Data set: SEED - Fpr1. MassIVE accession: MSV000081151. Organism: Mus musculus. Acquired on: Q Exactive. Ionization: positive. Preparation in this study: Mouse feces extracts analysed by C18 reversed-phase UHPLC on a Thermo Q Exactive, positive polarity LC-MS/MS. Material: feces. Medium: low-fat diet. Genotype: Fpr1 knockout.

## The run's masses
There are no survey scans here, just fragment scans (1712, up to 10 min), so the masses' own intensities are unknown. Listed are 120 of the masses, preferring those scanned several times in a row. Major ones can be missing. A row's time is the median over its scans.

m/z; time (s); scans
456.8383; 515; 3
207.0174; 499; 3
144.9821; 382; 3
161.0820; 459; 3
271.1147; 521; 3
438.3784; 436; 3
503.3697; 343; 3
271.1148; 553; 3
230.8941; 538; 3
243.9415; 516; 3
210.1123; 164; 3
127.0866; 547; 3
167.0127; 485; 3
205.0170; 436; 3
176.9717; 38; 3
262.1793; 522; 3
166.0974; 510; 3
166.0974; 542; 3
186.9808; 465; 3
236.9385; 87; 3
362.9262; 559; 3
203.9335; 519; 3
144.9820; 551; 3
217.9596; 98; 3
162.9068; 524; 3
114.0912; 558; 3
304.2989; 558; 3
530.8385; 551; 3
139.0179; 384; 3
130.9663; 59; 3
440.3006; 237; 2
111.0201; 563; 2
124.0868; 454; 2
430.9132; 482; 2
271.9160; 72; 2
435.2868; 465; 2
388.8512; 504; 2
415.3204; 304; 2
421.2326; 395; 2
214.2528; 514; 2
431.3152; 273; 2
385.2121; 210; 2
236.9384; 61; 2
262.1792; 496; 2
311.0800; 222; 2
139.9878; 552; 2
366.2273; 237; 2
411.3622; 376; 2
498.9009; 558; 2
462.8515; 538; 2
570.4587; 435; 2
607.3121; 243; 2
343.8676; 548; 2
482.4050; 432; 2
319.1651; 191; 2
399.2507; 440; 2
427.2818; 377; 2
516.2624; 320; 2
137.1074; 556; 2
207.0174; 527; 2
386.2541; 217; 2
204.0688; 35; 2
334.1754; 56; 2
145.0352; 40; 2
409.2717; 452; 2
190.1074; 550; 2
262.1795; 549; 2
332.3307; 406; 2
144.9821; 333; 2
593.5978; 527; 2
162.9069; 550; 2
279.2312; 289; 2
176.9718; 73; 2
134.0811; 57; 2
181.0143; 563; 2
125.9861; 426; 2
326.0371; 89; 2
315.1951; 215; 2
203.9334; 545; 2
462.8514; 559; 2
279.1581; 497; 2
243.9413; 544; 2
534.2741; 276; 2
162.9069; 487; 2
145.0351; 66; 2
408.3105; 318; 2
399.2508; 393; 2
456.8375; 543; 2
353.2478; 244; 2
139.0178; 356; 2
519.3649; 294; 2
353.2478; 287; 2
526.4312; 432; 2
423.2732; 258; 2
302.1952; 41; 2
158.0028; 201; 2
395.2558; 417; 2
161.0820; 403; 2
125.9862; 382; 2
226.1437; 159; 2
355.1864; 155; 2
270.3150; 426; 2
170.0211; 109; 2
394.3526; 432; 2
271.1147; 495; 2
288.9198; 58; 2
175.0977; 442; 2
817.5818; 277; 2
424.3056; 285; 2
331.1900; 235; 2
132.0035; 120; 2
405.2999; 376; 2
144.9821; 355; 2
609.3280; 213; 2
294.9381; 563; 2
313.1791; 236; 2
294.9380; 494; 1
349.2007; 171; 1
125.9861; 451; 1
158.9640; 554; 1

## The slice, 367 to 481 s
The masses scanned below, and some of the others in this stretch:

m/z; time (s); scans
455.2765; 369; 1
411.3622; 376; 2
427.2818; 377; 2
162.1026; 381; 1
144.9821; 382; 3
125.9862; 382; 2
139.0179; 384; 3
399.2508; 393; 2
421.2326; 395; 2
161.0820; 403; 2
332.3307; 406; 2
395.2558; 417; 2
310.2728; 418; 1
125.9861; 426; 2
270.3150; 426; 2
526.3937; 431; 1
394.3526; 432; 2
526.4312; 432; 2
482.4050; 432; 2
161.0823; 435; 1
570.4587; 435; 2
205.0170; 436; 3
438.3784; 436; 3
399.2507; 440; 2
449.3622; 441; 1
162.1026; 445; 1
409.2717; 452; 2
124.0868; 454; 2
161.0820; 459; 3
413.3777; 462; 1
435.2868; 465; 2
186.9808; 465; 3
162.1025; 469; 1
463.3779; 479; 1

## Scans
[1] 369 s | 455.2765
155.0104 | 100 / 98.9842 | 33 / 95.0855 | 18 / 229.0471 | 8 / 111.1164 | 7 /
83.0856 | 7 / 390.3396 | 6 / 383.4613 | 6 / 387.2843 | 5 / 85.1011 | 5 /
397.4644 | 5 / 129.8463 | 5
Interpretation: Ion C21H44O8P+, likely [M+H]+ of C21H43O8P; structure open. Class: Glycerophospholipids.
Peaks: 229.0471: C6H14O7P+; 155.0104: C3H8O5P+; 111.1164: C8H15+; 98.9842: H4O4P+; 95.0855: C7H11+; 85.1011: C6H13+; 83.0856: C6H11+

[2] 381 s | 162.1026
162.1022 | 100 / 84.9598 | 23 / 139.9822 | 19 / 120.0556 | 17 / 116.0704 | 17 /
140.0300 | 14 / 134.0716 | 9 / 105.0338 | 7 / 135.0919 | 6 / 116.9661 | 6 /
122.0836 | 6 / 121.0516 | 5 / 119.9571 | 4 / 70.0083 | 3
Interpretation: Ion formula probably C9H12N3+. This scan alone may not settle the call.

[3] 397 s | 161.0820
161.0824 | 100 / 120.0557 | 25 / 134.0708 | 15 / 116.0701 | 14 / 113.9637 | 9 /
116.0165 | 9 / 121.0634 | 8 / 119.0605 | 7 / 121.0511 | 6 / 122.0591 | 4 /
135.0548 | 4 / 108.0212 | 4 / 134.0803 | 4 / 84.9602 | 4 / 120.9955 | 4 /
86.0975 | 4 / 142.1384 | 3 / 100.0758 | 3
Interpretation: The ion is C8H9N4+. This scan alone may not settle the call.

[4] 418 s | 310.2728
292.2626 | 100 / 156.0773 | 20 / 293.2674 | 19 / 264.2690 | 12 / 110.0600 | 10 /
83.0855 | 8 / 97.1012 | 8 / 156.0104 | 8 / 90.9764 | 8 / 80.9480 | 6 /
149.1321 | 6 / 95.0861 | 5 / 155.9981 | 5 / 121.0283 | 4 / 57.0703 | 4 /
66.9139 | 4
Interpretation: The ion is C19H36NO2+.
Peaks: 292.2626: C19H34NO+ loss of H2O; 264.2690: C18H34N+ loss of CH2O2; 149.1321: C11H17+; 110.0600: C6H8NO+; 97.1012: C7H13+; 95.0861: C7H11+; 83.0855: C6H11+; 57.0703: C4H9+

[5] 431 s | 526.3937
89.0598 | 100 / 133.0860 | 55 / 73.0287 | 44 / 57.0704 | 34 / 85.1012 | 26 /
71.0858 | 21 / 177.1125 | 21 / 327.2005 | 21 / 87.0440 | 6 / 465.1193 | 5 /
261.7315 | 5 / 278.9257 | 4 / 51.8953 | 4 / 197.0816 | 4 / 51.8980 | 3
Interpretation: Ion C26H56NO9+, likely [M+NH4]+ of C26H52O9; structure open. Class: Carboxylic acids and derivatives.
Candidates for C26H52O9 [M+NH4]+, with the chance of each: CCCCCCCCCCCOCCOCCOCCOCCOCCOCCOCCOC=O (in silico): 0.09; CCCCCCCCCCCC(=O)OCCOCCOCCOCCOCCOCCOCCO: 0.06; none of these: 0.85
Peaks: 327.2005: C14H31O8+; 177.1125: C8H17O4+; 133.0860: C6H13O3+; 89.0598: C4H9O2+; 87.0440: C4H7O2+; 85.1012: C6H13+; 73.0287: C3H5O2+; 71.0858: C5H11+; 57.0704: C4H9+

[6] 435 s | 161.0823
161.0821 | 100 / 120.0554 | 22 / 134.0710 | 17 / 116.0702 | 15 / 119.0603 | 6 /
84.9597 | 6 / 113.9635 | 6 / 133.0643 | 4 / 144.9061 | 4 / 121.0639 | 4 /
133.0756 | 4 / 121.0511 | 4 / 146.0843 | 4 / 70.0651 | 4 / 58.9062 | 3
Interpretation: The ion is C8H9N4+.
Peaks: 161.0821: C8H9N4+ precursor; 134.0710: C7H8N3+ loss of HCN; 133.0643: C7H7N3+•; 121.0639: C6H7N3+•; 121.0511: C5H5N4+ loss of C3H4; 120.0554: C6H6N3+ loss of C2H3N; 119.0603: C7H7N2+ loss of CH2N2

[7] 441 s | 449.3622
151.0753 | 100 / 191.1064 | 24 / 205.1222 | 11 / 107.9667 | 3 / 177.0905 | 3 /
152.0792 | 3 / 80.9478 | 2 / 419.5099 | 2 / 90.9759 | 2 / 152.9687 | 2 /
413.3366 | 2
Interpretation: Ion C28H49O4+, likely [M+H]+ of C28H48O4; structure open. Class: Prenol lipids.
Peaks: 205.1222: C13H17O2+; 191.1064: C12H15O2+; 151.0753: C9H11O2+

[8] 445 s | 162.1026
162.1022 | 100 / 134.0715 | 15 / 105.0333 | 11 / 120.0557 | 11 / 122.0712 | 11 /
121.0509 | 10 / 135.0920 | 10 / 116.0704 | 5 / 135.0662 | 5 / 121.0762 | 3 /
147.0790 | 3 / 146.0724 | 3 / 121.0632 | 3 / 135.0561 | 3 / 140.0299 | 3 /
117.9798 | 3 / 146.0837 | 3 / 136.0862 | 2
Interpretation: Ion C9H12N3+, likely [M+H]+ of C9H11N3; structure open.
Peaks: 162.1022: C9H12N3+ precursor; 147.0790: C8H9N3+•; 146.0837: C9H10N2+•; 136.0862: C7H10N3+ loss of C2H2; 135.0920: C8H11N2+ loss of HCN; 134.0715: C7H8N3+ loss of C2H4; 122.0712: C6H8N3+ loss of C3H4; 121.0762: C7H9N2+ loss of C2H3N; 121.0632: C6H7N3+•; 120.0557: C6H6N3+ loss of C3H6

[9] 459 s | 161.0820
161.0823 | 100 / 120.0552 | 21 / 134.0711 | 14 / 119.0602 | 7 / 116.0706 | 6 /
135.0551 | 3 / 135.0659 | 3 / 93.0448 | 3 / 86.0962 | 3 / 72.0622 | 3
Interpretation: The ion is C8H9N4+.
Peaks: 161.0823: C8H9N4+ precursor; 135.0659: C6H7N4+ loss of C2H2; 134.0711: C7H8N3+ loss of HCN; 120.0552: C6H6N3+ loss of C2H3N; 119.0602: C7H7N2+ loss of CH2N2; 93.0448: C5H5N2+ loss of C3H4N2

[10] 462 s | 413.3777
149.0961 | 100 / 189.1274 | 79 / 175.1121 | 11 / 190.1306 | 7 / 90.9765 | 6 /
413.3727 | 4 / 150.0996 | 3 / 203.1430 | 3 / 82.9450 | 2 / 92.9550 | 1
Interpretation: The ion is C29H49O+. Class: Prenol lipids.
Peaks: 189.1274: C13H17O+; 175.1121: C12H15O+; 149.0961: C10H13O+

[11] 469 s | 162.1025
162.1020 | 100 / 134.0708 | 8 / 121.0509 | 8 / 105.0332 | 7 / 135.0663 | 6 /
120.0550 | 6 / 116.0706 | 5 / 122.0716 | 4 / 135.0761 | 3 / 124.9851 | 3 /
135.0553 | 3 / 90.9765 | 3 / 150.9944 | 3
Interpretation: The ion is C9H12N3+. This scan alone may not settle the call.

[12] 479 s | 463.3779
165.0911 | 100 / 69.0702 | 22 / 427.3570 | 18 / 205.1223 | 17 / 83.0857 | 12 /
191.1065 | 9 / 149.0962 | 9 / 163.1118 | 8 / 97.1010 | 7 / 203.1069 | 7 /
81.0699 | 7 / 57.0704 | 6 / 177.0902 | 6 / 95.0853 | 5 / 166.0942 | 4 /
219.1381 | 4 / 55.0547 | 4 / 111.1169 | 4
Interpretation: The ion is C29H51O4+. Class: Prenol lipids.
Peaks: 427.3570: C29H47O2+ loss of 2 H2O; 219.1381: C14H19O2+; 205.1223: C13H17O2+; 203.1069: C13H15O2+; 191.1065: C12H15O2+; 177.0902: C11H13O2+; 165.0911: C10H13O2+; 163.1118: C11H15O+; 149.0962: C10H13O+; 97.1010: C7H13+; 95.0853: C7H11+; 83.0857: C6H11+; 81.0699: C6H9+; 69.0702: C5H9+; 57.0704: C4H9+; 55.0547: C4H7+

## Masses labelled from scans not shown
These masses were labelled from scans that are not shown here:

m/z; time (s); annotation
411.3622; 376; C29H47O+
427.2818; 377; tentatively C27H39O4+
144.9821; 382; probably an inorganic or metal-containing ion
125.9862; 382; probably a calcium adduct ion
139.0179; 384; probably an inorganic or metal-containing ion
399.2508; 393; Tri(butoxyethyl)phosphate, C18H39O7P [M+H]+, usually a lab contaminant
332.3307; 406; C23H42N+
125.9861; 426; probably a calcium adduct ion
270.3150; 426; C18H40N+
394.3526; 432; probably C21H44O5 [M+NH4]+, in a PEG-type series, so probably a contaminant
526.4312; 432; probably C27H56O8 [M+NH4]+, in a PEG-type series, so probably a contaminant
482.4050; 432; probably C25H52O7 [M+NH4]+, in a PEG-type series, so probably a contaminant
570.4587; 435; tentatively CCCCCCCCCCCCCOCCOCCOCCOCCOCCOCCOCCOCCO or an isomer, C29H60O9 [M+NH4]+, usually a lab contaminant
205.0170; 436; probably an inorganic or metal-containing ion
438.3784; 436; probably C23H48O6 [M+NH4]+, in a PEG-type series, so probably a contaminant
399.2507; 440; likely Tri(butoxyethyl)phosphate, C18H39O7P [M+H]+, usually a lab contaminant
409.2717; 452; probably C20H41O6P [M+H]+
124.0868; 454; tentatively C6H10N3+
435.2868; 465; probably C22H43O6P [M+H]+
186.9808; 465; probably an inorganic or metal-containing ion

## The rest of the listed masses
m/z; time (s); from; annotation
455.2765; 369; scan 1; probably C21H43O8P [M+H]+
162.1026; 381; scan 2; tentatively C9H12N3+
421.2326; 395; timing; probably [M+Na]+ of the molecule that gives 399.2508 (Tri(butoxyethyl)phosphate), usually a lab contaminant
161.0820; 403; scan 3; probably C8H9N4+
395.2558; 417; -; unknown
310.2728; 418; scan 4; C19H36NO2+
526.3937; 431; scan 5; probably C26H52O9 [M+NH4]+
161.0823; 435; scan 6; C8H9N4+
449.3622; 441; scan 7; probably C28H48O4 [M+H]+
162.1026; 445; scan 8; probably C9H11N3 [M+H]+
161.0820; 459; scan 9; C8H9N4+
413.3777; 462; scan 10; C29H49O+
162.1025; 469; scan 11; probably C9H12N3+
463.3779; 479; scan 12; C29H51O4+

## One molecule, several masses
- At 393 s, 2 masses probably come from one molecule, Tri(butoxyethyl)phosphate (C18H39O7P), usually a lab contaminant: 399.2508 [M+H]+ and 421.2326 [M+Na]+.